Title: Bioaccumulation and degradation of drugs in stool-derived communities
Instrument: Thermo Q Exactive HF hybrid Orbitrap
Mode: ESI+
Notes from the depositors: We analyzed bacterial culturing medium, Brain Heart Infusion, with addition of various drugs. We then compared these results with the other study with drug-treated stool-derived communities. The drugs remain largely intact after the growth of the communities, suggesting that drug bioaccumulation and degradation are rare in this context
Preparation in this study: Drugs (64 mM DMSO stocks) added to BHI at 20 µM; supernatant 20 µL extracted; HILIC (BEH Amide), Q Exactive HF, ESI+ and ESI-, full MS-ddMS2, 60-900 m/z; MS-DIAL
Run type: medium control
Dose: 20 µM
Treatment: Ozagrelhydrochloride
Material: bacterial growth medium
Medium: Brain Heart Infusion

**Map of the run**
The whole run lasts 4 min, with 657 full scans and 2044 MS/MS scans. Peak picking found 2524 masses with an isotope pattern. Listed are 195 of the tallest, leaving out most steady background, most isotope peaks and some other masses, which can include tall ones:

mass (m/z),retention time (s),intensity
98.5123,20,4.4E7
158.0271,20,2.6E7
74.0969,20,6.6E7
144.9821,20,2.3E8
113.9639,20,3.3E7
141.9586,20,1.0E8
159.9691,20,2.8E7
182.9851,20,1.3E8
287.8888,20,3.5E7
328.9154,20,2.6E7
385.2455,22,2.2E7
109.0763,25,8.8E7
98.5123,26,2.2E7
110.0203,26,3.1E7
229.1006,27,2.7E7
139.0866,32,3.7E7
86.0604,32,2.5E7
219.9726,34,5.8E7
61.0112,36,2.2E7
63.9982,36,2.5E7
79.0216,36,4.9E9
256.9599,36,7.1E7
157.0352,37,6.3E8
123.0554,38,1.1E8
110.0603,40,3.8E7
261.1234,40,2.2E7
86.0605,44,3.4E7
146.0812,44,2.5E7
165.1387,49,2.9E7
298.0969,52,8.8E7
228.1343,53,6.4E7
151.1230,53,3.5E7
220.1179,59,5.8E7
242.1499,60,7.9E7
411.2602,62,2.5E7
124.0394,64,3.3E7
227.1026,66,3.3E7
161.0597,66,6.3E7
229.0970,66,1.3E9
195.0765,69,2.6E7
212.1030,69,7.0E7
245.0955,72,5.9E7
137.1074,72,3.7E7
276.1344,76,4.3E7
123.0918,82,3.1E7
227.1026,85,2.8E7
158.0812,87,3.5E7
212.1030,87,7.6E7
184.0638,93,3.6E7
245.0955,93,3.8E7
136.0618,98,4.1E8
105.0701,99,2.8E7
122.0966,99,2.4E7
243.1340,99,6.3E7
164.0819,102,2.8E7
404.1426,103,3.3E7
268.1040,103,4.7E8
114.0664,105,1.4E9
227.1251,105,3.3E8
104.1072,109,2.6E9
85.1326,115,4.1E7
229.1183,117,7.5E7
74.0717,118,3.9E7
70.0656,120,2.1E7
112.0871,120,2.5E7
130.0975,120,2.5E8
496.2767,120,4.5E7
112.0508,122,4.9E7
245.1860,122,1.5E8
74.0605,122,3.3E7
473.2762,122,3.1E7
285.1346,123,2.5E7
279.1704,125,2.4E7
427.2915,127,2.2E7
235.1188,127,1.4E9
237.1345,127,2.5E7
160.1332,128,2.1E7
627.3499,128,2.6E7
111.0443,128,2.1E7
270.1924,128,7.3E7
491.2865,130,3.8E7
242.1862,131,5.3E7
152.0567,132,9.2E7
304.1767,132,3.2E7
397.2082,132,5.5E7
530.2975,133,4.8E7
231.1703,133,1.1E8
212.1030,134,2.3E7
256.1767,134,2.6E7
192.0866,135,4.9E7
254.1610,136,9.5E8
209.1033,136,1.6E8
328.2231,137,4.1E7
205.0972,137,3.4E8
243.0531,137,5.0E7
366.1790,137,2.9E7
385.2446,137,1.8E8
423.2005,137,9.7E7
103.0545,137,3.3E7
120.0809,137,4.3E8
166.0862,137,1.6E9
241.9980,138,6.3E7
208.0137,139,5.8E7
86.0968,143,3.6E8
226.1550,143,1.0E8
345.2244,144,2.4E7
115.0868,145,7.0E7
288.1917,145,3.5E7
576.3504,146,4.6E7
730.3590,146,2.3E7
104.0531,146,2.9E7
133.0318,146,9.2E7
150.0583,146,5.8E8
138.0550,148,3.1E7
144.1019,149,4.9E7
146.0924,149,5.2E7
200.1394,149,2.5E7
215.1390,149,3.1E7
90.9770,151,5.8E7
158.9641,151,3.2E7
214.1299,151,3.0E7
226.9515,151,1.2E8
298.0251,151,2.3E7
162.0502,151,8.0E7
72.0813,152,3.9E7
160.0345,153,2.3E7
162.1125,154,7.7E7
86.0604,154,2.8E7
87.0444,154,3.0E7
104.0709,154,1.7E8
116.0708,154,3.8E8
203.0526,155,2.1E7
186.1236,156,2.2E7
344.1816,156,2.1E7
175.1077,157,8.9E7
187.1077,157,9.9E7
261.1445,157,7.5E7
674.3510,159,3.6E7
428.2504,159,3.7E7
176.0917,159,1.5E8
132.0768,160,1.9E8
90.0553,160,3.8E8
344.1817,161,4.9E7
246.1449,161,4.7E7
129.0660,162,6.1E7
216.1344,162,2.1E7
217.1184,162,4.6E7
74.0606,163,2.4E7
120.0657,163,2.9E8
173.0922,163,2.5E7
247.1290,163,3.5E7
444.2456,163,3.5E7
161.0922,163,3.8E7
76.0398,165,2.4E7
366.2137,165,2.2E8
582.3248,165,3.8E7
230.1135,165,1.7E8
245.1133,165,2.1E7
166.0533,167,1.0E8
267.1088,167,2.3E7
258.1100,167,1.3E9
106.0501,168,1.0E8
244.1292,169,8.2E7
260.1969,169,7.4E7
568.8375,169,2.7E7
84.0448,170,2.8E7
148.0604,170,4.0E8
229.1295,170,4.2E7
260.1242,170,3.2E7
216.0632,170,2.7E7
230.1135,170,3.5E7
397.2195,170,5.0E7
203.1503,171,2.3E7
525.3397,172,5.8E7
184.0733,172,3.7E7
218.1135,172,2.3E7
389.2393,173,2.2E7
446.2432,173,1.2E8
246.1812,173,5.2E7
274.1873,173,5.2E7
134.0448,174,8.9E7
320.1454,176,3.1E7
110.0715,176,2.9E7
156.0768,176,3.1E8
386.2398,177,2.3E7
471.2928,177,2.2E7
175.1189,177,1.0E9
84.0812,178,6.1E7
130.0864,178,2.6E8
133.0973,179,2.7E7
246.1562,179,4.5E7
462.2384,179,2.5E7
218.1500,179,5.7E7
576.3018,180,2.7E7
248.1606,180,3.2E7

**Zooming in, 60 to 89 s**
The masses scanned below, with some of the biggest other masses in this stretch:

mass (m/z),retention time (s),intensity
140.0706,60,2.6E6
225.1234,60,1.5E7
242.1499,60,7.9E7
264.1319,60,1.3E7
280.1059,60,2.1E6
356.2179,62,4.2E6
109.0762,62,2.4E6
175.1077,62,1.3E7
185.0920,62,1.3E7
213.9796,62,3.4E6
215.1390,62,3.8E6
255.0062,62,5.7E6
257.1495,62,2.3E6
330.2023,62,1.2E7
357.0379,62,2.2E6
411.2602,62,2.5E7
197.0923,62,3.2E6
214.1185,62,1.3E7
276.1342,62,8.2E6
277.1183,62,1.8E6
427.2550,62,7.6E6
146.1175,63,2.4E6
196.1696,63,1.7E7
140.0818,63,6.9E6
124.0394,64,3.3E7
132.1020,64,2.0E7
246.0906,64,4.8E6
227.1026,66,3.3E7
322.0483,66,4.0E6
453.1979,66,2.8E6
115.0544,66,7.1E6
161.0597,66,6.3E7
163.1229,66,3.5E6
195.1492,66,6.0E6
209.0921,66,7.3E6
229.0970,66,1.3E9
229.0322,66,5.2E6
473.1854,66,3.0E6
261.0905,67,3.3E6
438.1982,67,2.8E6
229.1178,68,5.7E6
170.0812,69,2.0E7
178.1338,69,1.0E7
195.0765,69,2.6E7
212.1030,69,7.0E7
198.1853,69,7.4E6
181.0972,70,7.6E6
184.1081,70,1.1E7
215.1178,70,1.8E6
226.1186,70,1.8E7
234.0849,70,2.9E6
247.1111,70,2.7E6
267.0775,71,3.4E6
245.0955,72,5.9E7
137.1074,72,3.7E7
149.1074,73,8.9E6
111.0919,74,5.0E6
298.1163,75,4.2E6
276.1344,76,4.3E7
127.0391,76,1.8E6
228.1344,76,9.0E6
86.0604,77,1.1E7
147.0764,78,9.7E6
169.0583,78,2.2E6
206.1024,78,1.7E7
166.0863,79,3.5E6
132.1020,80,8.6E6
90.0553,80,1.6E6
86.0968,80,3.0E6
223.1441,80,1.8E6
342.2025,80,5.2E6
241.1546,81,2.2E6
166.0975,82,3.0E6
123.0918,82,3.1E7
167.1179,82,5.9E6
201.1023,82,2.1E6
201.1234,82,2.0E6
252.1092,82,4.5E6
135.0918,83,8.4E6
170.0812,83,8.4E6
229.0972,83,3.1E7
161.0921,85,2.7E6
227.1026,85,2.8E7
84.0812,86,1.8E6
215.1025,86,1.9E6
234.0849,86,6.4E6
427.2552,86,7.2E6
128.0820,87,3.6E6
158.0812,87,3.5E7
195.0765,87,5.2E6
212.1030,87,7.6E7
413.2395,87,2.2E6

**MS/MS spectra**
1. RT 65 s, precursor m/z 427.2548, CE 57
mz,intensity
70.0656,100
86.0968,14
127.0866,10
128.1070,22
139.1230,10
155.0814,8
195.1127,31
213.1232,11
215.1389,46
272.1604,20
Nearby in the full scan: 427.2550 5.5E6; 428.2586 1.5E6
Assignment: C20H35N4O6+; most likely C20H34N4O6 as [M+H]+. No structure assigned. Class: Polypeptides.
Peak assignments:
m/z 272.1604 C12H22N3O4+ loss of C8H13NO2
m/z 215.1389 C10H19N2O3+
m/z 213.1232 C10H17N2O3+
m/z 195.1127 C10H15N2O2+
m/z 155.0814 C7H11N2O2+
m/z 139.1230 C8H15N2+
m/z 128.1070 C7H14NO+
m/z 127.0866 C6H11N2O+
m/z 86.0968 C5H12N+
m/z 70.0656 C4H8N+
Candidates for C20H34N4O6 [M+H]+, with the chance of each:
CC(=O)NC(CC(C)C)C(=O)NCC(=O)N1CCCC1C(=O)NC(C(=O)O)C(C)C (in silico) (0.12)
none of these (0.88)

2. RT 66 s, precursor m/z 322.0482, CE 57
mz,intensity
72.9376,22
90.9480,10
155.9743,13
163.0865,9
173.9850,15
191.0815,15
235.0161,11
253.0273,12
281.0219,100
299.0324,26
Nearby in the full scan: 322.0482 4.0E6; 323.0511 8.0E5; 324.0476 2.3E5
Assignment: Reads as iron adduct ion (FeC12H16N3O4+).

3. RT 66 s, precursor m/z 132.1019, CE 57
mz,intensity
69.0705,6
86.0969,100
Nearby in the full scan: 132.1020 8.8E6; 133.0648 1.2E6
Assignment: Ion formula C6H14NO2+; adduct and structure open. Class: Carboxylic acids and derivatives. Possibly formed in the source.
Peak assignments:
m/z 86.0969 C5H12N+ loss of CH2O2
m/z 69.0705 C5H9+ loss of CH5NO2

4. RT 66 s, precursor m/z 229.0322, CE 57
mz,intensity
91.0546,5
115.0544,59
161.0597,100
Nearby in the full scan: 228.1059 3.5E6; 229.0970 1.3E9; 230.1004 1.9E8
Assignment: Ranked ion formulas (unconfirmed): C13H9O2S+, score 0.82. Fragments with one fitting formula: 115.0544 C9H7+, 91.0546 C7H7+. The spectrum may be mixed.

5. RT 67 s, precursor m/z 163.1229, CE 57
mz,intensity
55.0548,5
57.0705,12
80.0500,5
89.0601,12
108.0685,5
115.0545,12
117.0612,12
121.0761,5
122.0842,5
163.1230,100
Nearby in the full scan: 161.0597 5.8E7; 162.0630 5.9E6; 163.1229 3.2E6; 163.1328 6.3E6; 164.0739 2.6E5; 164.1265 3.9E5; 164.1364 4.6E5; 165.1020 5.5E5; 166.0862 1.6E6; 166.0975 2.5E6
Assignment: Ion formula C10H15N2+; adduct and structure open. The spectrum may be mixed.

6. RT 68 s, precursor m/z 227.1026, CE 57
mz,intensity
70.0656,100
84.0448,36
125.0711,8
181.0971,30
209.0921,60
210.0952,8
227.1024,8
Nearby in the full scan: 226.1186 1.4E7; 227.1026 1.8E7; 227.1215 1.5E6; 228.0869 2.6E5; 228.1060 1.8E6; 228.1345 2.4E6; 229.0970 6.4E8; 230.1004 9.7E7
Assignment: [M+H]+ of C10H14N2O4; a weak lead is Cyclo(Pro-Glu), O=C(O)CCC1NC(=O)C2CCCN2C1=O or something close to it. Class: Carboxylic acids and derivatives.
Peak assignments:
m/z 227.1024 C10H15N2O4+ (precursor)
m/z 209.0921 C10H13N2O3+ loss of H2O
m/z 181.0971 C9H13N2O2+ loss of CH2O2
m/z 125.0711 C6H9N2O+ loss of C4H6O3
m/z 84.0448 C4H6NO+ loss of C6H9NO3
m/z 70.0656 C4H8N+ loss of C6H7NO4

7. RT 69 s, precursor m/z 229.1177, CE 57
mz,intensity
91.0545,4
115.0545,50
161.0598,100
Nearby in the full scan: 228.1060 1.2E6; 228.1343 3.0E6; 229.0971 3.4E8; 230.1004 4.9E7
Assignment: Ion formula probably C10H17N2O4+. The spectrum may be mixed.

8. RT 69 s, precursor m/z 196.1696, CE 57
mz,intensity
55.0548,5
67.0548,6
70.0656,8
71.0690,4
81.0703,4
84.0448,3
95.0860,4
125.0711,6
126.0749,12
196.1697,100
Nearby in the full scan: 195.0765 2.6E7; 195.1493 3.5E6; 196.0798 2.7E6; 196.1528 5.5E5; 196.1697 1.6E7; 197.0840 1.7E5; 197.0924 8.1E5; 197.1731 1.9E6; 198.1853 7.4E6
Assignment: Ion formula C12H22NO+; adduct and structure open.
Peak assignments:
m/z 196.1697 C12H22NO+ (precursor)
m/z 95.0860 C7H11+ loss of C5H11NO
m/z 84.0448 C4H6NO+ loss of C8H16
m/z 81.0703 C6H9+ loss of C6H13NO
m/z 70.0656 C4H8N+ loss of C8H14O
m/z 67.0548 C5H7+ loss of C7H15NO
m/z 55.0548 C4H7+ loss of C8H15NO

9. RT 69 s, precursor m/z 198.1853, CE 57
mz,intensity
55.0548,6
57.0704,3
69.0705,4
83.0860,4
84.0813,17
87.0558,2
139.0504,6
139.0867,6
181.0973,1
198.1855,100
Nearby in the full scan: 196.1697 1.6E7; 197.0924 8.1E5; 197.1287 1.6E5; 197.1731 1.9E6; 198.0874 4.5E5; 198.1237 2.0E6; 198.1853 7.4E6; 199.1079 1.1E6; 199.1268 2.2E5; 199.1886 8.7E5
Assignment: [M+H]+ of C12H23NO; best candidate, uncertain: Azacyclotridecan-2-one, O=C1CCCCCCCCCCCN1.
Peak assignments:
m/z 198.1855 C12H24NO+ (precursor)
m/z 84.0813 C5H10N+ loss of C7H14O
m/z 83.0860 C6H11+ loss of C6H13NO
m/z 69.0705 C5H9+ loss of C7H15NO
m/z 57.0704 C4H9+ loss of C8H15NO
m/z 55.0548 C4H7+ loss of C8H17NO
Candidates, with the chance of each:
Azacyclotridecan-2-one, O=C1CCCCCCCCCCCN1 as [M+H]+ (0.63)
5-aminododecanoic acid, CCCCCCCC(N)CCCC(=O)O as [M+H-H2O]+ (0.03)
none of these (0.34)

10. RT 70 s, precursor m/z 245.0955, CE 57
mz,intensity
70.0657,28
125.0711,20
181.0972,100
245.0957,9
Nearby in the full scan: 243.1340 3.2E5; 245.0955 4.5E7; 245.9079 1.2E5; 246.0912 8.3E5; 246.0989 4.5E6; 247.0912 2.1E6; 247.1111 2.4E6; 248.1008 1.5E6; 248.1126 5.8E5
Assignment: [M+H]+ of C10H16N2O3S; a weak lead is Cyclo(L-Pro-OMet), C[S+]([O-])CCC1NC(=O)C2CCCN2C1=O or something close to it. Class: Carboxylic acids and derivatives.
Peak assignments:
m/z 245.0957 C10H17N2O3S+ (precursor)
m/z 181.0972 C9H13N2O2+ loss of CH4OS
m/z 125.0711 C6H9N2O+ loss of C4H8O2S
m/z 70.0657 C4H8N+ loss of C6H9NO3S

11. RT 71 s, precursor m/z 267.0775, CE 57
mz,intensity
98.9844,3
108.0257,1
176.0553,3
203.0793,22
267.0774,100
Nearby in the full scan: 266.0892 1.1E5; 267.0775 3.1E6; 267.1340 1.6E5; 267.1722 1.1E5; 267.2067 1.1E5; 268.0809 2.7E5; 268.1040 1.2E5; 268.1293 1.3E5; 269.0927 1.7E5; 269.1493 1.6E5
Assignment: Appears at about the same time as scan 10, and the two masses fit one molecule, C10H16N2O3S, as [M+H]+ there and [M+Na]+ here. The ion is then C10H16N2NaO3S+.
Peak assignments:
m/z 267.0774 C10H16N2NaO3S+ (precursor)
m/z 203.0793 C9H12N2NaO2+ loss of CH4OS
m/z 176.0553 C7H9N2NaO2+•
Candidates for C10H16N2O3S [M+Na]+, with the chance of each:
Cyclo(L-Pro-OMet), C[S+]([O-])CCC1NC(=O)C2CCCN2C1=O (0.37)
none of these (0.63)

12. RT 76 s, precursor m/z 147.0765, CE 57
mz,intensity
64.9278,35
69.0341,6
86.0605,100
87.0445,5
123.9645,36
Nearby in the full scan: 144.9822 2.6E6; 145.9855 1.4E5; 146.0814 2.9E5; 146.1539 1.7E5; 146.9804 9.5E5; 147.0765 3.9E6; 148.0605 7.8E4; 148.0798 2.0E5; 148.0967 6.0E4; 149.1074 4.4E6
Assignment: [M+H]+ of C5H10N2O3; best candidate, uncertain: 4-Ureido-butyric acid, NC(=O)NCCCC(=O)O.
Peak assignments:
m/z 87.0445 C4H7O2+ loss of CH4N2O
m/z 86.0605 C4H8NO+ loss of CH3NO2
m/z 69.0341 C4H5O+ loss of CH6N2O2
Candidates for C5H10N2O3 [M+H]+, with the chance of each:
4-Ureido-butyric acid, NC(=O)NCCCC(=O)O (0.50)
none of these (0.50)

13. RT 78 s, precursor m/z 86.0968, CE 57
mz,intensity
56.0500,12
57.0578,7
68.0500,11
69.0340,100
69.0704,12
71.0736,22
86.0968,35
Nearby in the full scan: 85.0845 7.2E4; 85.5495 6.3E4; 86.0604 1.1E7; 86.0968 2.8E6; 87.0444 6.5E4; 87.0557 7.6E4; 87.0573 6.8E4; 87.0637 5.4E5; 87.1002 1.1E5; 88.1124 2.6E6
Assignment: Fragments with one fitting formula: 69.0704 C5H9+, 56.0500 C3H6N+. The spectrum may be mixed.

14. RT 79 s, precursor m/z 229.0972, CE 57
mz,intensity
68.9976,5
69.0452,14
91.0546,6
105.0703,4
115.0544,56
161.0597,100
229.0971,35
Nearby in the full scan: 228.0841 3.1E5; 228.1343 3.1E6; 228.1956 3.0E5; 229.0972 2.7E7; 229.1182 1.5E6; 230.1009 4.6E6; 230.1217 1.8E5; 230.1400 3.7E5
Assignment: [M+H]+ of Ozagrel (C13H12N2O2); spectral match. O=C(O)C=Cc1ccc(Cn2ccnc2)cc1. (Phenylpropanoids and polyketides > Cinnamic acids and derivatives).
Peak assignments:
m/z 229.0971 C13H13N2O2+ (precursor)
m/z 161.0597 C10H9O2+ loss of C3H4N2
m/z 115.0544 C9H7+ loss of C4H6N2O2
m/z 105.0703 C8H9+ loss of C5H4N2O2
m/z 91.0546 C7H7+ benzyl/tropylium
m/z 68.9976 C3HO2+ loss of C10H12N2

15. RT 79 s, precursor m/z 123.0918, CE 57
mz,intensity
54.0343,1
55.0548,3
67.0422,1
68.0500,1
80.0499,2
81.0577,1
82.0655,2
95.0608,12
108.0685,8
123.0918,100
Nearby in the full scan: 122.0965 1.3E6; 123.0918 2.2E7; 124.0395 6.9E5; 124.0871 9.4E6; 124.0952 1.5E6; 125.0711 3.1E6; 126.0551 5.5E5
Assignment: Ion formula C7H11N2+; adduct and structure open. Class: Diazines.
Peak assignments:
m/z 123.0918 C7H11N2+ (precursor)
m/z 108.0685 C6H8N2+•
m/z 95.0608 C5H7N2+ loss of C2H4
m/z 82.0655 C5H8N+ loss of C2H3N
m/z 80.0499 C5H6N+ loss of C2H5N
m/z 68.0500 C4H6N+ loss of C3H5N
m/z 55.0548 C4H7+ loss of C3H4N2
m/z 54.0343 C3H4N+ loss of C4H7N

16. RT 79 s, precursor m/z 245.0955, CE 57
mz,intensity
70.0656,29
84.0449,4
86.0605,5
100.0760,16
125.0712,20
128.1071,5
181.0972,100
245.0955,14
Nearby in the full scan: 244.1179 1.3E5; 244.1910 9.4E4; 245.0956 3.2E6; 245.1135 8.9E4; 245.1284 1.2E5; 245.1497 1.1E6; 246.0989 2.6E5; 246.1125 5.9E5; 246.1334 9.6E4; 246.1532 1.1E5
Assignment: C10H17N2O3S+; most likely C10H16N2O3S as [M+H]+. No structure assigned.
Peak assignments:
m/z 245.0955 C10H17N2O3S+ (precursor)
m/z 181.0972 C9H13N2O2+ loss of CH4OS
m/z 128.1071 C7H14NO+ loss of C3H3NO2S
m/z 125.0712 C6H9N2O+ loss of C4H8O2S
m/z 100.0760 C5H10NO+ loss of C5H7NO2S
m/z 86.0605 C4H8NO+ loss of C6H9NO2S
m/z 84.0449 C4H6NO+ loss of C6H11NO2S
m/z 70.0656 C4H8N+ loss of C6H9NO3S
Candidates for C10H16N2O3S [M+H]+, with the chance of each:
Cyclo(L-Pro-OMet), C[S+]([O-])CCC1NC(=O)C2CCCN2C1=O (0.49)
none of these (0.51)

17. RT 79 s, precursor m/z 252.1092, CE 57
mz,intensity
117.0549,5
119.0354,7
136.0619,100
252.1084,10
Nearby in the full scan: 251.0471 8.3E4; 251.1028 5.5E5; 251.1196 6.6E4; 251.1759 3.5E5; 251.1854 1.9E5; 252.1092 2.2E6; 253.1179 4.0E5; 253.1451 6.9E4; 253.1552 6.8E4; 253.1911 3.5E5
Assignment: C10H13N5O3, seen as [M+H]+. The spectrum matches Deoxyadenosine, Nc1ncnc2c1ncn2C1CC(O)C(CO)O1 (MSI level 2). Could also be 5'-deoxyadenosine (CC1OC(n2cnc3c(N)ncnc32)C(O)C1O). Belongs to Nucleosides, nucleotides, and analogues / Purine nucleosides.
Peak assignments:
m/z 252.1084 C10H14N5O3+ (precursor)
m/z 136.0619 C5H6N5+ loss of C5H8O3
m/z 119.0354 C5H3N4+ loss of C5H11NO3

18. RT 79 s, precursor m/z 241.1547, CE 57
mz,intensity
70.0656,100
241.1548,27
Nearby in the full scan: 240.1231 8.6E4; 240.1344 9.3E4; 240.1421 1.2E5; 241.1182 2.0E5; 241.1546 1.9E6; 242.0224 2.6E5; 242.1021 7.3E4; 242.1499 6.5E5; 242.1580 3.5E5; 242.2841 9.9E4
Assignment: C12H21N2O3+; most likely C12H20N2O3 as [M+H]+. No structure assigned. Class: Carboxylic acids and derivatives.
Peak assignments:
m/z 241.1548 C12H21N2O3+ (precursor)
m/z 70.0656 C4H8N+ loss of C8H13NO3
Candidates for C12H20N2O3 [M+H]+, with the chance of each:
O=C(NC1(C(=O)O)CCCCC1)C1CCCN1 (0.41)
none of these (0.59)

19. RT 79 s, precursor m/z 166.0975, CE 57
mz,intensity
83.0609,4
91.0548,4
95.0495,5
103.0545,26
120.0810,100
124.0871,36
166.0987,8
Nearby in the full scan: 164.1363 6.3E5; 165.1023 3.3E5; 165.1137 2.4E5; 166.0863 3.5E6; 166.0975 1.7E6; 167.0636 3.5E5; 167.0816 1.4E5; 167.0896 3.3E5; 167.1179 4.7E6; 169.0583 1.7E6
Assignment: C8H12N3O+; most likely C8H11N3O as [M+H]+. No structure assigned. The spectrum may be mixed.

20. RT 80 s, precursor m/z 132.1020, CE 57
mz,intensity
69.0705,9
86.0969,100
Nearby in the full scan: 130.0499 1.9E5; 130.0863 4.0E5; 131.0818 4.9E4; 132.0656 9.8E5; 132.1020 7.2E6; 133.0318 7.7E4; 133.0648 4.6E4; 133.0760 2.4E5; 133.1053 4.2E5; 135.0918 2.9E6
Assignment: Ion formula C6H14NO2+; adduct and structure open. Class: Carboxylic acids and derivatives.
Peak assignments:
m/z 86.0969 C5H12N+ loss of CH2O2
m/z 69.0705 C5H9+ loss of CH5NO2

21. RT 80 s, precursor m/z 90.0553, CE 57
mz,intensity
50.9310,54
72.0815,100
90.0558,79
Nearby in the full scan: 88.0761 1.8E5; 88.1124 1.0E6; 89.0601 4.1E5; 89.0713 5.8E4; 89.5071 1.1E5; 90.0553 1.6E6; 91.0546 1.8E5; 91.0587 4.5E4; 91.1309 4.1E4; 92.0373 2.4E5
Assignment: Ion formula probably C3H8NO2+. This scan alone may not settle the call. Much of the strong signal is not assigned to this ion.

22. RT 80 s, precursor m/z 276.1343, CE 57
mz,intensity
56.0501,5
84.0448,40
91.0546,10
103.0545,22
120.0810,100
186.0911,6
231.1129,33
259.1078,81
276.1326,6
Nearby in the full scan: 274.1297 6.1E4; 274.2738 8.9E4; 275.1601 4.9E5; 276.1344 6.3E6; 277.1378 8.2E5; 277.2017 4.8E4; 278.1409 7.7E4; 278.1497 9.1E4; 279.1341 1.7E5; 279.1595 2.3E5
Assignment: Ion formula C14H18N3O3+; adduct and structure open. Class: Carboxylic acids and derivatives.
Peak assignments:
m/z 276.1326 C14H18N3O3+ (precursor)
m/z 259.1078 C14H15N2O3+ loss of NH3
m/z 231.1129 C13H15N2O2+ loss of CH3NO
m/z 186.0911 C12H12NO+ loss of C2H6N2O2
m/z 120.0810 C8H10N+ loss of C6H8N2O3
m/z 103.0545 C8H7+ loss of C6H11N3O3
m/z 91.0546 C7H7+ loss of C7H11N3O3
m/z 84.0448 C4H6NO+ loss of C10H12N2O2
m/z 56.0501 C3H6N+

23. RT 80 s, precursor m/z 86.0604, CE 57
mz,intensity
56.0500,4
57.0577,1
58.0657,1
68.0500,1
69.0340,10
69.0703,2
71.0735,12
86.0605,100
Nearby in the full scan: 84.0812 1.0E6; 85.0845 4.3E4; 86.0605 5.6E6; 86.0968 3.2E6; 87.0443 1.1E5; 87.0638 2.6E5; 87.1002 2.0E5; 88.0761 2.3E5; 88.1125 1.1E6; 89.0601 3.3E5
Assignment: Elutes with scan 12, whose fragments include this mass, so it may be a piece formed before the scan. Without that clue: Ion formula probably C4H8NO+.

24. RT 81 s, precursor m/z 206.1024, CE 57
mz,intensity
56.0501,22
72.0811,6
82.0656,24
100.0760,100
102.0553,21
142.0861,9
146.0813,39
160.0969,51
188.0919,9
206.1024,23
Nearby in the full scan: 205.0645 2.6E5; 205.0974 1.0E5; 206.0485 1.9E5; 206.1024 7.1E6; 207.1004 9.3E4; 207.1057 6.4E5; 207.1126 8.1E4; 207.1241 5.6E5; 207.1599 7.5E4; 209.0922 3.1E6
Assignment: Level 3: related to the [M+H]+ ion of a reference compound, CC(=O)OC(C)C(NC(C)C(O)O)C(=O)O, with -CH2O (-30.0106 Da). Formula C8H15NO5, [M+H]+. The formula is firmer than the structure.
Peak assignments:
m/z 206.1024 C8H16NO5+ (precursor)
m/z 188.0919 C8H14NO4+ loss of H2O
m/z 160.0969 C7H14NO3+ loss of CH2O2
m/z 146.0813 C6H12NO3+ loss of C2H4O2
m/z 142.0861 C7H12NO2+ loss of CH2O2 + H2O
m/z 102.0553 C4H8NO2+ loss of C4H8O3
m/z 100.0760 C5H10NO+ loss of C3H6O4
m/z 82.0656 C5H8N+ loss of C3H8O5
m/z 56.0501 C3H6N+ loss of C5H10O5

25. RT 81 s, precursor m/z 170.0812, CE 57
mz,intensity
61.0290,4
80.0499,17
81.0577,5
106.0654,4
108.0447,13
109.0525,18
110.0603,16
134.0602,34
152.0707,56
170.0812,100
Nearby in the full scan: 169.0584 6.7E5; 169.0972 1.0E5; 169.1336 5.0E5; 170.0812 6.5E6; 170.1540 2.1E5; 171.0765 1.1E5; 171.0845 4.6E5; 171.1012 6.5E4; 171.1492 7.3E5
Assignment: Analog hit: Ginkgotoxin | COCc1c(CO)cnc(C)c1O | [M+H]+ | delta -14.0157 | -CH2. Ion C8H12NO3+, neutral C8H11NO3. Likely change: one CH2 fewer (demethylated form or lower homolog). Treat the relationship as a lead only.
Peak assignments:
m/z 170.0812 C8H12NO3+ (precursor)
m/z 152.0707 C8H10NO2+ loss of H2O
m/z 134.0602 C8H8NO+ loss of 2 H2O
m/z 110.0603 C6H8NO+ loss of C2H4O2
m/z 109.0525 C6H7NO+•
m/z 106.0654 C7H8N+ loss of CH2O2 + H2O
m/z 80.0499 C5H6N+ loss of C3H6O3

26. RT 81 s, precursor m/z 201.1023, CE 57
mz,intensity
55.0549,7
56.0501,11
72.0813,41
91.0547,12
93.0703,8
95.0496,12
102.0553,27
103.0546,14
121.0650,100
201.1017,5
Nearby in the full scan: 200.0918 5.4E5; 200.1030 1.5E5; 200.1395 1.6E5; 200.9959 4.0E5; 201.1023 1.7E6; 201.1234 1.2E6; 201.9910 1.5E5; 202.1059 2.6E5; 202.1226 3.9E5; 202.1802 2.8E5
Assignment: Ion formula probably C12H13N2O+. The spectrum may be mixed.
Peak assignments:
m/z 201.1017 C12H13N2O+ (precursor)
m/z 121.0650 C8H9O+ loss of C4H4N2
m/z 103.0546 C8H7+ loss of C4H6N2O
m/z 95.0496 C6H7O+ loss of C6H6N2
m/z 93.0703 C7H9+ loss of C5H4N2O
m/z 91.0547 C7H7+ loss of C5H6N2O
m/z 56.0501 C3H6N+ loss of C9H7NO
m/z 55.0549 C4H7+ loss of C8H6N2O

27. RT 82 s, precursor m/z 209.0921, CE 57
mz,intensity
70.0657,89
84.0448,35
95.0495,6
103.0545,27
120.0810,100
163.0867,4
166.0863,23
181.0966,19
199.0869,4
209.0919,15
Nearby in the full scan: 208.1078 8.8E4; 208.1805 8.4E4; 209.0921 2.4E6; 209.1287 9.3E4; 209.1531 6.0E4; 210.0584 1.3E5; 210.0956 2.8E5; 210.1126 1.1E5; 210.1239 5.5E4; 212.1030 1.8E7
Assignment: This mass peaks at the same time as that of scan 6, and together they fit one molecule, C10H14N2O4, as [M+H]+ there and [M+H-H2O]+ here. That would make the ion C10H13N2O3+.
Peak assignments:
m/z 209.0919 C10H13N2O3+ (precursor)
m/z 166.0863 C9H12NO2+ loss of HNCO
m/z 163.0867 C9H11N2O+ loss of CH2O2
m/z 120.0810 C8H10N+ loss of C2H3NO3
m/z 103.0545 C8H7+ loss of C2H6N2O3
m/z 95.0495 C6H7O+ loss of C4H6N2O2
m/z 84.0448 C4H6NO+ loss of C6H7NO2
m/z 70.0657 C4H8N+ loss of C6H5NO3

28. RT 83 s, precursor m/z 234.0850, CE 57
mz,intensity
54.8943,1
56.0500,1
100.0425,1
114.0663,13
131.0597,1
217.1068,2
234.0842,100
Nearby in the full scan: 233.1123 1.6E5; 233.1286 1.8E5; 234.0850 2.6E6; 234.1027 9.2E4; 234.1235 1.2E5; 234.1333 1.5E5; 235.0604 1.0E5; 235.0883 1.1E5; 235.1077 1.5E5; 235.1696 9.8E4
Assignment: C9H13N3NaO3+; most likely C9H13N3O3 as [M+Na]+. No structure assigned. Class: Carboxylic acids and derivatives. This ion alone may not settle the call.
Peak assignments:
m/z 234.0842 C9H13N3NaO3+ (precursor)
m/z 131.0597 C8H7N2+
m/z 114.0663 C4H8N3O+ loss of C5H5NaO2
m/z 56.0500 C3H6N+ loss of C6H7N2NaO3

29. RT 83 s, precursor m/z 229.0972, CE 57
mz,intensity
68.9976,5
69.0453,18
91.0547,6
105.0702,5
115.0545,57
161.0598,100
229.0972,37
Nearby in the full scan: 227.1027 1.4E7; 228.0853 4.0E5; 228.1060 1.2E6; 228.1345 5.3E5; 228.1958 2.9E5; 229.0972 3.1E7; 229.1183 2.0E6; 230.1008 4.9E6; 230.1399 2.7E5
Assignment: [M+H]+ of Ozagrel (C13H12N2O2); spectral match. O=C(O)C=Cc1ccc(Cn2ccnc2)cc1.
Peak assignments:
m/z 229.0972 C13H13N2O2+ (precursor)
m/z 161.0598 C10H9O2+ loss of C3H4N2
m/z 115.0545 C9H7+ loss of C4H6N2O2
m/z 105.0702 C8H9+ loss of C5H4N2O2
m/z 91.0547 C7H7+ benzyl/tropylium
m/z 68.9976 C3HO2+ loss of C10H12N2

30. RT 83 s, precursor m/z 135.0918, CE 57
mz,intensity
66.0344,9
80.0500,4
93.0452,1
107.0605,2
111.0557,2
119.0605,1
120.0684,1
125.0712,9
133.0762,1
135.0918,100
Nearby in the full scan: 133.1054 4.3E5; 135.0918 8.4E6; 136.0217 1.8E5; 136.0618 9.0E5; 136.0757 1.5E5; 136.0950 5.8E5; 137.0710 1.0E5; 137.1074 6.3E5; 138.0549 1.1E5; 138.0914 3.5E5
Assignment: C8H11N2+; most likely C8H10N2 as [M+H]+. No structure assigned.
Peak assignments:
m/z 135.0918 C8H11N2+ (precursor)
m/z 120.0684 C7H8N2+•
m/z 119.0605 C7H7N2+ loss of CH4
m/z 107.0605 C6H7N2+ loss of C2H4
m/z 93.0452 C5H5N2+ loss of C3H6
m/z 80.0500 C5H6N+ loss of C3H5N
m/z 66.0344 C4H4N+ loss of C4H7N
Candidates for C8H10N2 [M+H]+, with the chance of each:
5,6,7,8-tetrahydroquinoxaline, c1cnc2c(n1)CCCC2 (0.13)
2-Allyl-6-methylpyrazine, C=CCc1cncc(C)n1 (0.06)
none of these (0.81)

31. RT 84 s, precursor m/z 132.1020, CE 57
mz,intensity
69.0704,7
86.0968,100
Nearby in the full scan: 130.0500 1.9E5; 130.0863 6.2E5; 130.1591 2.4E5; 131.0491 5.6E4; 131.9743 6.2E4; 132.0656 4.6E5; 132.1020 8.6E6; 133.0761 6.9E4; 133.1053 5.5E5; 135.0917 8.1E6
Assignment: [M+H]+ of C6H13NO2; a weak lead is Isoleucine, CCC(C)C(N)C(=O)O or something close to it. Class: Carboxylic acids and derivatives.
Peak assignments:
m/z 86.0968 C5H12N+ loss of CH2O2
m/z 69.0704 C5H9+ loss of CH5NO2
Candidates for C6H13NO2 [M+H]+, with the chance of each:
Isoleucine, CCC(C)C(N)C(=O)O (0.26)
Leucine, CC(C)CC(N)C(=O)O (0.09)
Norleucine, CCCCC(N)C(=O)O (0.03)
none of these (0.62)

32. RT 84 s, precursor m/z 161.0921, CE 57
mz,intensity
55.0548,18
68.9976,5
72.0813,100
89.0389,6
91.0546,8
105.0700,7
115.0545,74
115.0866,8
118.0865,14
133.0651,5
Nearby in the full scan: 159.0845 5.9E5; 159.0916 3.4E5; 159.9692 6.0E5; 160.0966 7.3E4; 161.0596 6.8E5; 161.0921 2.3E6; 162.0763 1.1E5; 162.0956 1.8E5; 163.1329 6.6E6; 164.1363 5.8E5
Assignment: [M+H]+ of C6H12N2O3; best candidate, uncertain: N-carbamoyl-valine, CC(C)C(NC(N)=O)C(=O)O. Class: Carboxylic acids and derivatives.
Peak assignments:
m/z 118.0865 C5H12NO2+ loss of HNCO
m/z 115.0866 C5H11N2O+ loss of CH2O2
m/z 72.0813 C4H10N+ loss of C2H3NO3
m/z 68.9976 C3HO2+
m/z 55.0548 C4H7+ loss of C2H6N2O3
Candidates for C6H12N2O3 [M+H]+, with the chance of each:
N-carbamoyl-valine, CC(C)C(NC(N)=O)C(=O)O (0.58)
none of these (0.42)

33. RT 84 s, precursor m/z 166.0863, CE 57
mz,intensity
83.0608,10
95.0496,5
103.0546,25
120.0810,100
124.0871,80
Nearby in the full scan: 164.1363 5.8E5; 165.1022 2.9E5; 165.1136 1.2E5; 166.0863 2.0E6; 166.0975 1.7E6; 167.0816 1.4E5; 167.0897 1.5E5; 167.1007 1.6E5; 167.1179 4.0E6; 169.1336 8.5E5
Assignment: Phenylalanine, NC(Cc1ccccc1)C(=O)O; C9H11NO2, [M+H]+. No standard was run. Class: Carboxylic acids and derivatives.
Peak assignments:
m/z 120.0810 C8H10N+ phenylalanine immonium
m/z 103.0546 C8H7+ loss of CH5NO2
m/z 95.0496 C6H7O+ loss of C3H5NO
Candidates for C9H11NO2 [M+H]+, with the chance of each:
Phenylalanine, NC(Cc1ccccc1)C(=O)O (0.93)
none of these (0.07)

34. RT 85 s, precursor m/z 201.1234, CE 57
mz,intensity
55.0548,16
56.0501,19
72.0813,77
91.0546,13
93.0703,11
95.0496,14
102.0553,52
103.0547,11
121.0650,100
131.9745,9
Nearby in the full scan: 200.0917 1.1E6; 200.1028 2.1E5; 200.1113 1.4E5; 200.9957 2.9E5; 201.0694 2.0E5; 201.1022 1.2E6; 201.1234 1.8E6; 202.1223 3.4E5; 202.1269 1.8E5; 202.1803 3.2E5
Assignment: [M+H]+ of C9H16N2O3; a weak lead is 1-(2-amino-3-methylbutanoyl)azetidine-2-carboxylic acid, CC(C)C(N)C(=O)N1CCC1C(=O)O or something close to it. The spectrum may be mixed.
Peak assignments:
m/z 121.0650 C8H9O+
m/z 103.0547 C8H7+
m/z 102.0553 C4H8NO2+ loss of C5H9NO
m/z 95.0496 C6H7O+ loss of C3H10N2O2
m/z 93.0703 C7H9+ loss of C2H8N2O3
m/z 91.0546 C7H7+
m/z 72.0813 C4H10N+ loss of C5H7NO3
m/z 56.0501 C3H6N+ loss of C6H11NO3
m/z 55.0548 C4H7+ loss of C5H10N2O3

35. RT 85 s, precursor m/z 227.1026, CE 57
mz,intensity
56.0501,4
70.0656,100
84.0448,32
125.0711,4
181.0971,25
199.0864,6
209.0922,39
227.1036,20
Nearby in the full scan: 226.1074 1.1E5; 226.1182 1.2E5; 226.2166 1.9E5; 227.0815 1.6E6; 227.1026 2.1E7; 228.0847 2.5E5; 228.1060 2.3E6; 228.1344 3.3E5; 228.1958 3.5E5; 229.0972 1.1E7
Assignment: [M+H]+ of C10H14N2O4; a weak lead is Cyclo(Pro-Glu), O=C(O)CCC1NC(=O)C2CCCN2C1=O or something close to it. Class: Carboxylic acids and derivatives.
Peak assignments:
m/z 227.1036 C10H15N2O4+ (precursor)
m/z 209.0922 C10H13N2O3+ loss of H2O
m/z 181.0971 C9H13N2O2+ loss of CH2O2
m/z 125.0711 C6H9N2O+ loss of C4H6O3
m/z 84.0448 C4H6NO+ loss of C6H9NO3
m/z 70.0656 C4H8N+ loss of C6H7NO4
m/z 56.0501 C3H6N+ loss of C7H9NO4

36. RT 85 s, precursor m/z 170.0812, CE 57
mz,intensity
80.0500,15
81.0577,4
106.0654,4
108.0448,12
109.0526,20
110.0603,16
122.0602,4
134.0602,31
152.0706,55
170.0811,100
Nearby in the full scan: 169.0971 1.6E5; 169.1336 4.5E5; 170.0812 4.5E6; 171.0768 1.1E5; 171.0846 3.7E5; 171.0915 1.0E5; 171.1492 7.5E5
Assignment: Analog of Ginkgotoxin (COCc1c(CO)cnc(C)c1O); mass difference -14.0157, -CH2. Formula C8H11NO3, [M+H]+. Suggests one CH2 fewer (demethylated form or lower homolog). The formula is firmer than the structure.
Peak assignments:
m/z 170.0811 C8H12NO3+ (precursor)
m/z 152.0706 C8H10NO2+ loss of H2O
m/z 134.0602 C8H8NO+ loss of 2 H2O
m/z 110.0603 C6H8NO+ loss of C2H4O2
m/z 109.0526 C6H7NO+•
m/z 106.0654 C7H8N+ loss of CH2O2 + H2O
m/z 80.0500 C5H6N+ loss of C3H6O3

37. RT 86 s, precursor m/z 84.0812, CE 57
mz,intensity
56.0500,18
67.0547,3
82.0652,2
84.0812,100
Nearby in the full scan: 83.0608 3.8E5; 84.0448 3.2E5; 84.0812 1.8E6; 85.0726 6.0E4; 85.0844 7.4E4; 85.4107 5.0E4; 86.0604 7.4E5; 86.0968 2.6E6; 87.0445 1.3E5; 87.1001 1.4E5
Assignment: Ion formula C5H10N+; adduct and structure open.
Peak assignments:
m/z 84.0812 C5H10N+ (precursor)
m/z 67.0547 C5H7+ loss of NH3
m/z 56.0500 C3H6N+ loss of C2H4
Candidates, with the chance of each:
1,2,3,6-Tetrahydropyridine, C1=CCNCC1 as [M+H]+ (0.23)
Pentanenitrile, CCCCC#N as [M+H]+ (0.07)
Prolinol, OCC1CCCN1 as [M+H-H2O]+ (0.03)
none of these (0.67)

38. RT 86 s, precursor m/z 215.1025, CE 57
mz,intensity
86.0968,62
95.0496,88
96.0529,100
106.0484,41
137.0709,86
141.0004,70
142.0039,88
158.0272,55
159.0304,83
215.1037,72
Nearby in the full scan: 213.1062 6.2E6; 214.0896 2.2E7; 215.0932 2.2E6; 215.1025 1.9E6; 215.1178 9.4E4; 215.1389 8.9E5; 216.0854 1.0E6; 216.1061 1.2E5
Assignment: C9H15N2O4+; most likely C9H14N2O4 as [M+H]+. No structure assigned. Class: Diazines. The spectrum may be mixed.
Peak assignments:
m/z 215.1037 C9H15N2O4+ (precursor)
m/z 137.0709 C7H9N2O+ loss of C2H6O3
m/z 95.0496 C6H7O+ loss of C3H8N2O3
m/z 86.0968 C5H12N+ loss of C4H3NO4
Candidates for C9H14N2O4 [M+H]+, with the chance of each:
1-(5-methylpyrazin-2-yl)butane-1,2,3,4-tetrol, Cc1cnc(C(O)C(O)C(O)CO)cn1 (0.13)
1-(6-methylpyrazin-2-yl)butane-1,2,3,4-tetrol, Cc1cncc(C(O)C(O)C(O)CO)n1 (0.10)
none of these (0.77)

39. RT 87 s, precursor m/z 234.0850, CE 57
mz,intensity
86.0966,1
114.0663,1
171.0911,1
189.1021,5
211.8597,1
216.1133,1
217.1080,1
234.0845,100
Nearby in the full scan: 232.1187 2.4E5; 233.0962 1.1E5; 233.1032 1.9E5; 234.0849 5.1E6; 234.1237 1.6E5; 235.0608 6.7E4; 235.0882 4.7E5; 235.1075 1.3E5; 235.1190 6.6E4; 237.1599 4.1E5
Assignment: Ion formula C9H13N3NaO3+; adduct and structure open. This ion alone may not settle the call.

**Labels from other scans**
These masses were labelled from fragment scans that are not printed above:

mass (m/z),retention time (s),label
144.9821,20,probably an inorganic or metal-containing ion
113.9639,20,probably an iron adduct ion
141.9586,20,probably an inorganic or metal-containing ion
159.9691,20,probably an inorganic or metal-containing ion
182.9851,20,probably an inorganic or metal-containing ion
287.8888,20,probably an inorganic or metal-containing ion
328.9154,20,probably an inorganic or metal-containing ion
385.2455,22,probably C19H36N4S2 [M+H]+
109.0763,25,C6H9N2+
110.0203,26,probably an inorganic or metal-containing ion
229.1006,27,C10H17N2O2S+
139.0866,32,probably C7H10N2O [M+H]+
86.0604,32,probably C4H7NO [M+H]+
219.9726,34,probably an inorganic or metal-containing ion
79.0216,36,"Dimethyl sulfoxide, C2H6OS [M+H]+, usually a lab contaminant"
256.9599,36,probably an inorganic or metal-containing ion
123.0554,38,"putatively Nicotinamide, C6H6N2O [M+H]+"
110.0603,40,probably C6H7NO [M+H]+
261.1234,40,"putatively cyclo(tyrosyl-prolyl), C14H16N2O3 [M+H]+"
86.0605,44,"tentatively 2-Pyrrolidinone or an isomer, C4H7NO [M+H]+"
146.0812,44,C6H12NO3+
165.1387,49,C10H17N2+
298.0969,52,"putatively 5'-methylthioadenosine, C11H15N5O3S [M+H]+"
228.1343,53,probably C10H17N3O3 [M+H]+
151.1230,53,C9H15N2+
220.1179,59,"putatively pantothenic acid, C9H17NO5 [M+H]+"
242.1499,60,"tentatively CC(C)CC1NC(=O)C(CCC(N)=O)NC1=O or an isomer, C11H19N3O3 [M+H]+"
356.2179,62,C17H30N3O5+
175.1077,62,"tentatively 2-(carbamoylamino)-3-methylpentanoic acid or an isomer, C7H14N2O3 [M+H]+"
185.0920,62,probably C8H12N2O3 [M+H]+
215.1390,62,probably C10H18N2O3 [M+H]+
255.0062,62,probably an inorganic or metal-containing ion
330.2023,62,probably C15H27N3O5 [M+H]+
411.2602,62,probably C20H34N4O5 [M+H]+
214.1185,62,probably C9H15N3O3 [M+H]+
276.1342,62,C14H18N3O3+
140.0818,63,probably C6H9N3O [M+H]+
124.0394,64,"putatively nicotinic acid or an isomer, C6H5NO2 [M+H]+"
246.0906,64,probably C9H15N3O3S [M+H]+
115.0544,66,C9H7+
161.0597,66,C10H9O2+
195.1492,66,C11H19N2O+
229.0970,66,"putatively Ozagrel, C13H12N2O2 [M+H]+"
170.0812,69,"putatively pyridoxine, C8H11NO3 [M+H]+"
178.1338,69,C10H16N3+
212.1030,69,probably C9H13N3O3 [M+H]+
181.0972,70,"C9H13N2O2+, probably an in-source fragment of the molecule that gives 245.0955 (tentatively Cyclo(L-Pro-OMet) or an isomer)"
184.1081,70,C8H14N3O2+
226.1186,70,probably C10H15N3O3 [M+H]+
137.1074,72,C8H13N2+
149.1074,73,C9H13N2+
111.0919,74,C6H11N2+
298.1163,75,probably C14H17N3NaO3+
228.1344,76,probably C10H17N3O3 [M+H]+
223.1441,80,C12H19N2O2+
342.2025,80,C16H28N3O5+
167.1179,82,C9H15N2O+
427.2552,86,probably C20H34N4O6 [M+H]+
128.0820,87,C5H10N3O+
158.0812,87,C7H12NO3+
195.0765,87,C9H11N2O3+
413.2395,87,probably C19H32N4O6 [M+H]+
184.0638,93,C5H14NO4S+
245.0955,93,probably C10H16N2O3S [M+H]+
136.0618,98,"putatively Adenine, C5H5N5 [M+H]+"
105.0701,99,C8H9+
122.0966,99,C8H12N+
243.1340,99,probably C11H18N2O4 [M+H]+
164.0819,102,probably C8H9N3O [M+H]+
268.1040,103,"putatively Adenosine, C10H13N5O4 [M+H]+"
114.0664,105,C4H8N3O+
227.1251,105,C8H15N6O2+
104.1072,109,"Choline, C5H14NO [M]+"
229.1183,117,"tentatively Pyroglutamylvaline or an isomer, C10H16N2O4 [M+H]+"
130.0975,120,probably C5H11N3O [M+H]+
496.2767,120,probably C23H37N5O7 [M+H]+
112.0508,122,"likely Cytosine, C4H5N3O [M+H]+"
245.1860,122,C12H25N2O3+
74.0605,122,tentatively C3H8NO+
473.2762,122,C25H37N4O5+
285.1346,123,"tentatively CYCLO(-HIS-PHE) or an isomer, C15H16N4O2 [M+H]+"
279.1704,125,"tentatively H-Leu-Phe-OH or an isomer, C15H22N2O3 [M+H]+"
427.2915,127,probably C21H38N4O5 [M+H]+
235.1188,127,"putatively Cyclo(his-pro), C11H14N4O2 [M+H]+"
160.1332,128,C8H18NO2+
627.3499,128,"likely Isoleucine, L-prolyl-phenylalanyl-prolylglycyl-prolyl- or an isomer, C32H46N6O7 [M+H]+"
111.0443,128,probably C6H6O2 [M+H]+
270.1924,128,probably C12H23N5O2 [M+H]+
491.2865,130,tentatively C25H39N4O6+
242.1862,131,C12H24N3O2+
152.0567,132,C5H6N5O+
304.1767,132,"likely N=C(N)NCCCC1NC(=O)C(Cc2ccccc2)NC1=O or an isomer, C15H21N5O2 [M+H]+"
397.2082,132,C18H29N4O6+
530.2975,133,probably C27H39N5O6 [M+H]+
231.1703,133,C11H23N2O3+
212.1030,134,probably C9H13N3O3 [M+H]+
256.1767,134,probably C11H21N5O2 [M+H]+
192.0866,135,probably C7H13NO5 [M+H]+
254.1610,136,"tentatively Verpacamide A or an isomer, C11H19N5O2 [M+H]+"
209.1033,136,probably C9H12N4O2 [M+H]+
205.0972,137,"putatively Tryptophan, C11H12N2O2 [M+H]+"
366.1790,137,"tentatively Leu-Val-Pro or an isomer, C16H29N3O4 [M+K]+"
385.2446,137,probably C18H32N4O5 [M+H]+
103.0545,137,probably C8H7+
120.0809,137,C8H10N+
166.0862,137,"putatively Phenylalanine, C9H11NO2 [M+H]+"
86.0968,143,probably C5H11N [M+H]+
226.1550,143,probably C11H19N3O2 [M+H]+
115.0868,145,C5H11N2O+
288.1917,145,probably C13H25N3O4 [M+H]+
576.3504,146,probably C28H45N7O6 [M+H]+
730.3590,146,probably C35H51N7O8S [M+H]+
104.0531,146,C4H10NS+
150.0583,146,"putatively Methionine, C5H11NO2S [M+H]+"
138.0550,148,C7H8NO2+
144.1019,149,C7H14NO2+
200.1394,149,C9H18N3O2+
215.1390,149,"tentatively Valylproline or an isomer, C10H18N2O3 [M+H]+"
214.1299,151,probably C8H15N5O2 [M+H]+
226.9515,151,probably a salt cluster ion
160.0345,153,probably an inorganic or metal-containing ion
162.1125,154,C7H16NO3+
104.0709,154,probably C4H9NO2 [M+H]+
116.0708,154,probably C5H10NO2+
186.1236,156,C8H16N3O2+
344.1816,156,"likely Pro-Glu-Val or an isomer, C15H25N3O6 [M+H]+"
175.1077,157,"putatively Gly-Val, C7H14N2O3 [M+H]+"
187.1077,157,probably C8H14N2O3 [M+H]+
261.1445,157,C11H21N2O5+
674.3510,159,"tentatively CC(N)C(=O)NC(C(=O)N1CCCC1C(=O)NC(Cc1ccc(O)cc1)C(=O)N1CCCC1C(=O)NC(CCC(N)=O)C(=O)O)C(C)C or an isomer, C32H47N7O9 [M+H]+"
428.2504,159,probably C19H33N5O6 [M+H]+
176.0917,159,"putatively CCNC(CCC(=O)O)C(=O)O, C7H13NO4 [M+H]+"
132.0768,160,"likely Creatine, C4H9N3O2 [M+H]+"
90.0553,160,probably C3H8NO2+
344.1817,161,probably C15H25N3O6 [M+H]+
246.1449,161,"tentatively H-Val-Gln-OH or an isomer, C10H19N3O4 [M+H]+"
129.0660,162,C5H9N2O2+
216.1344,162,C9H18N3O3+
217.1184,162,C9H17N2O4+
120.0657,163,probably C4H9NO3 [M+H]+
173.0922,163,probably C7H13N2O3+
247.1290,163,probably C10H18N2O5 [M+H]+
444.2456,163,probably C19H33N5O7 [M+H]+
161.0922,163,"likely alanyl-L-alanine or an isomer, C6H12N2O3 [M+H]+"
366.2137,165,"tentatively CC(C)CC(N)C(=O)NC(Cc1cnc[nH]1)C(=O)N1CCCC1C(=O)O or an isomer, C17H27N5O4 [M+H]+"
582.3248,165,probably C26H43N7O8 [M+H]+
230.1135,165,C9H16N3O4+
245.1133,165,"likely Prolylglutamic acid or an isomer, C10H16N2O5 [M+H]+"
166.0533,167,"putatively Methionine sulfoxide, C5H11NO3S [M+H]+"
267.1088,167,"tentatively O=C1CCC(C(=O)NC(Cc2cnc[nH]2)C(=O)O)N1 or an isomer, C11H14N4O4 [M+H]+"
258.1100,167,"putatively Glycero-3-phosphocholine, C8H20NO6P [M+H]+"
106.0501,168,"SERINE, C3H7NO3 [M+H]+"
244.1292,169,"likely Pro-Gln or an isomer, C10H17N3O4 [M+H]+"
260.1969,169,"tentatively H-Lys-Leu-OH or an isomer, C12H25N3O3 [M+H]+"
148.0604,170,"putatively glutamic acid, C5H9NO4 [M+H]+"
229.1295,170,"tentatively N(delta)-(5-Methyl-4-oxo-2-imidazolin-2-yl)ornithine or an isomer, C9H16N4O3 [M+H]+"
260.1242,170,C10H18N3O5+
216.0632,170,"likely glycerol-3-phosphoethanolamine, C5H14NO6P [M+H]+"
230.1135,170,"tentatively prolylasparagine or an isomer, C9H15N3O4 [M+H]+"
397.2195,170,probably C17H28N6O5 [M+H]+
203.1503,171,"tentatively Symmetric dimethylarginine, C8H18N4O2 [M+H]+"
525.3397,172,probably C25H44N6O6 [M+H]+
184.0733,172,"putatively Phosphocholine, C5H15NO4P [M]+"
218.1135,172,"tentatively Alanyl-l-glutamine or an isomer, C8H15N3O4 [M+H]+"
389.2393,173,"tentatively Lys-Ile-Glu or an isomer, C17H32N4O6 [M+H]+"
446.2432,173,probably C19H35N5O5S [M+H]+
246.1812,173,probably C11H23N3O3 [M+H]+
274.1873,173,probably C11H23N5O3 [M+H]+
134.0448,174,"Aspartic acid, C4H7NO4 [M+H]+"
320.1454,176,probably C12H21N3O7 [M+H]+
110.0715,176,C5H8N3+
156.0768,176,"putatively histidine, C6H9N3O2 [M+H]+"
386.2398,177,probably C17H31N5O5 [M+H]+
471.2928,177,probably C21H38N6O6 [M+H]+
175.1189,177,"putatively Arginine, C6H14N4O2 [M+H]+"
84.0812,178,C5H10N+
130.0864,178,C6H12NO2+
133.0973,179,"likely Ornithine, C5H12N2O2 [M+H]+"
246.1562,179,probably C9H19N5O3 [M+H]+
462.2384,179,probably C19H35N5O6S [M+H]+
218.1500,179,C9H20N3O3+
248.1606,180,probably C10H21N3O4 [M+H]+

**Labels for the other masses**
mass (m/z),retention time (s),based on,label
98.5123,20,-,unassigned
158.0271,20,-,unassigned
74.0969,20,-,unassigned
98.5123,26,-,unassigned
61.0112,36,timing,"probably [M+H-H2O]+ of the molecule that gives 79.0216 (Dimethyl sulfoxide), usually a lab contaminant"
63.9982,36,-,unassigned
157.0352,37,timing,"probably [2M+H]+ of the molecule that gives 79.0216 (Dimethyl sulfoxide), usually a lab contaminant"
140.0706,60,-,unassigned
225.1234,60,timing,probably [M+H-NH3]+ of the molecule that gives 242.1499 (tentatively CC(C)CC1NC(=O)C(CCC(N)=O)NC1=O or an isomer)
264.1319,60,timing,probably [M+Na]+ of the molecule that gives 242.1499 (tentatively CC(C)CC1NC(=O)C(CCC(N)=O)NC1=O or an isomer)
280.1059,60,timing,probably [M+K]+ of the molecule that gives 242.1499 (tentatively CC(C)CC1NC(=O)C(CCC(N)=O)NC1=O or an isomer)
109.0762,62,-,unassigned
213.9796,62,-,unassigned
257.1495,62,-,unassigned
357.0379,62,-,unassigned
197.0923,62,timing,probably [M+H-NH3]+ of the molecule that gives 214.1185 (C9H15N3O3)
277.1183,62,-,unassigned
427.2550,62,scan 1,probably C20H34N4O6 [M+H]+
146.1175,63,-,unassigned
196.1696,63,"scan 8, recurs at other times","C12H22NO+ (perhaps background, or a peak's tail)"
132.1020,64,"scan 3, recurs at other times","C6H14NO2+ (perhaps background, or a peak's tail)"
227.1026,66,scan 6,"tentatively Cyclo(Pro-Glu) or an isomer, C10H14N2O4 [M+H]+"
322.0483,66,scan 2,probably an iron adduct ion
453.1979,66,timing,probably [2M+H]+ of the molecule that gives 227.1026 (tentatively Cyclo(Pro-Glu) or an isomer)
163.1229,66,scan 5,probably C10H15N2+ (the spectrum may be mixed)
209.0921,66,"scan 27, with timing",probably [M+H-H2O]+ of the molecule that gives 227.1026 (tentatively Cyclo(Pro-Glu) or an isomer)
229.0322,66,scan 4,unassigned
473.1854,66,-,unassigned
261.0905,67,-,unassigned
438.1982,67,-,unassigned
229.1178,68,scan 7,tentatively C10H17N2O4+ (the spectrum may be mixed)
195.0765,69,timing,probably [M+H-NH3]+ of the molecule that gives 212.1030 (C9H13N3O3)
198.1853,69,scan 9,"tentatively Azacyclotridecan-2-one, C12H23NO [M+H]+, usually a lab contaminant"
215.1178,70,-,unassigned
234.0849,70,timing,probably [M+Na]+ of the molecule that gives 212.1030 (C9H13N3O3)
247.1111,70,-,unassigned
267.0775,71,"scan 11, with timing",probably [M+Na]+ of the molecule that gives 245.0955 (tentatively Cyclo(L-Pro-OMet) or an isomer)
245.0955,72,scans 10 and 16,"tentatively Cyclo(L-Pro-OMet) or an isomer, C10H16N2O3S [M+H]+"
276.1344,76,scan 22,C14H18N3O3+
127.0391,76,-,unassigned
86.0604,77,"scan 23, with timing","C4H8NO+, probably an in-source fragment of the molecule that gives 147.0764 (tentatively 4-Ureido-butyric acid)"
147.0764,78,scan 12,"tentatively 4-Ureido-butyric acid, C5H10N2O3 [M+H]+"
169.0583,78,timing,probably [M+Na]+ of the molecule that gives 147.0764 (tentatively 4-Ureido-butyric acid)
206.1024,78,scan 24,probably C8H15NO5 [M+H]+
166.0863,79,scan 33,"Phenylalanine, C9H11NO2 [M+H]+"
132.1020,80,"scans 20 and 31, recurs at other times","tentatively Isoleucine or an isomer, C6H13NO2 [M+H]+ (perhaps background, or a peak's tail)"
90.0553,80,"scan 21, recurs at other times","tentatively C3H8NO2+ (the spectrum may be mixed) (perhaps background, or a peak's tail)"
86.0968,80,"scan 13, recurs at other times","unassigned (perhaps background, or a peak's tail)"
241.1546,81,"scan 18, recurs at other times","probably C12H20N2O3 [M+H]+ (perhaps background, or a peak's tail)"
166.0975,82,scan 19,probably C8H11N3O [M+H]+ (the spectrum may be mixed)
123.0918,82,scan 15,C7H11N2+
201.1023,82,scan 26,tentatively C12H13N2O+ (the spectrum may be mixed)
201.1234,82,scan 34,"tentatively 1-(2-amino-3-methylbutanoyl)azetidine-2-carboxylic acid or an isomer, C9H16N2O3 [M+H]+ (the spectrum may be mixed)"
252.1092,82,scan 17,"putatively Deoxyadenosine or an isomer, C10H13N5O3 [M+H]+"
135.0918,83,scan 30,probably C8H10N2 [M+H]+
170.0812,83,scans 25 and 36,probably C8H11NO3 [M+H]+
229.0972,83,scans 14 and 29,"putatively Ozagrel, C13H12N2O2 [M+H]+"
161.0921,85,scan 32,"tentatively N-carbamoyl-valine, C6H12N2O3 [M+H]+"
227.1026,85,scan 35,"tentatively Cyclo(Pro-Glu) or an isomer, C10H14N2O4 [M+H]+"
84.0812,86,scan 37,C5H10N+
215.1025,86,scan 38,probably C9H14N2O4 [M+H]+ (the spectrum may be mixed)
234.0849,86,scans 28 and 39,probably C9H13N3O3 [M+Na]+
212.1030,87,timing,probably [M+H]+ of the molecule that gives 234.0849 (C9H13N3O3)
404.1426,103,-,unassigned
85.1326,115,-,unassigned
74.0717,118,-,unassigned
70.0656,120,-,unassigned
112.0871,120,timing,probably [M+H-H2O]+ of the molecule that gives 130.0975 (C5H11N3O)
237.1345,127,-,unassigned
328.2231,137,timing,probably [M+H]+ of the molecule that gives 366.1790 (tentatively Leu-Val-Pro or an isomer)
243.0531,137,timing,probably [M+K]+ of the molecule that gives 205.0972 (putatively Tryptophan)
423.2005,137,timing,probably [M+K]+ of the molecule that gives 385.2446 (C18H32N4O5)
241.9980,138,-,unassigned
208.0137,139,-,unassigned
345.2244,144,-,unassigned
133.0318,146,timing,probably [M+H-NH3]+ of the molecule that gives 150.0583 (putatively Methionine)
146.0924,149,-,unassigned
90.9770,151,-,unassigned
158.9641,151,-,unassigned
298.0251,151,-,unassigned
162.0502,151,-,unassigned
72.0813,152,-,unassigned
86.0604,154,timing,probably [M+H-H2O]+ of the molecule that gives 104.0709 (C4H9NO2)
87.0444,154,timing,probably [M+H-NH3]+ of the molecule that gives 104.0709 (C4H9NO2)
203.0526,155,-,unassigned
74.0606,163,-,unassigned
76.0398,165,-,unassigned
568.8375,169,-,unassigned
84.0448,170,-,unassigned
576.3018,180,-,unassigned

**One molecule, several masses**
- At 36 s, 3 masses probably come from one molecule, Dimethyl sulfoxide (C2H6OS), usually a lab contaminant: 79.0216 [M+H]+, 61.0112 [M+H-H2O]+ and 157.0352 [2M+H]+.
- At 60 s, 4 masses probably come from one molecule, tentatively CC(C)CC1NC(=O)C(CCC(N)=O)NC1=O or an isomer (C11H19N3O3): 242.1499 [M+H]+, 264.1319 [M+Na]+, 280.1059 [M+K]+ and 225.1234 [M+H-NH3]+.
- At 62 s, 2 masses probably come from one molecule, C9H15N3O3: 214.1185 [M+H]+ and 197.0923 [M+H-NH3]+.
- At 66 s, 3 masses probably come from one molecule, tentatively Cyclo(Pro-Glu) or an isomer (C10H14N2O4): 227.1026 [M+H]+, 209.0921 [M+H-H2O]+ and 453.1979 [2M+H]+.
- At 69 s, 3 masses probably come from one molecule, C9H13N3O3: 212.1030 [M+H]+, 234.0849 [M+Na]+ and 195.0765 [M+H-NH3]+.
- At 72 s, 3 masses probably come from one molecule, tentatively Cyclo(L-Pro-OMet) or an isomer (C10H16N2O3S): 245.0955 [M+H]+, 267.0775 [M+Na]+ and 181.0972 fragment.
- At 78 s, 3 masses probably come from one molecule, tentatively 4-Ureido-butyric acid (C5H10N2O3): 147.0764 [M+H]+, 169.0583 [M+Na]+ and 86.0604 fragment.
- At 86 s, 2 masses probably come from one molecule, C9H13N3O3: 234.0849 [M+Na]+ and 212.1030 [M+H]+.
- At 120 s, 2 masses probably come from one molecule, C5H11N3O: 130.0975 [M+H]+ and 112.0871 [M+H-H2O]+.
- At 137 s, 2 masses probably come from one molecule, putatively Tryptophan (C11H12N2O2): 205.0972 [M+H]+ and 243.0531 [M+K]+.
- At 137 s, 2 masses probably come from one molecule, tentatively Leu-Val-Pro or an isomer (C16H29N3O4): 366.1790 [M+K]+ and 328.2231 [M+H]+.
- At 137 s, 2 masses probably come from one molecule, C18H32N4O5: 385.2446 [M+H]+ and 423.2005 [M+K]+.
- At 146 s, 2 masses probably come from one molecule, putatively Methionine (C5H11NO2S): 150.0583 [M+H]+ and 133.0318 [M+H-NH3]+.
- At 154 s, 3 masses probably come from one molecule, C4H9NO2: 104.0709 [M+H]+, 86.0604 [M+H-H2O]+ and 87.0444 [M+H-NH3]+.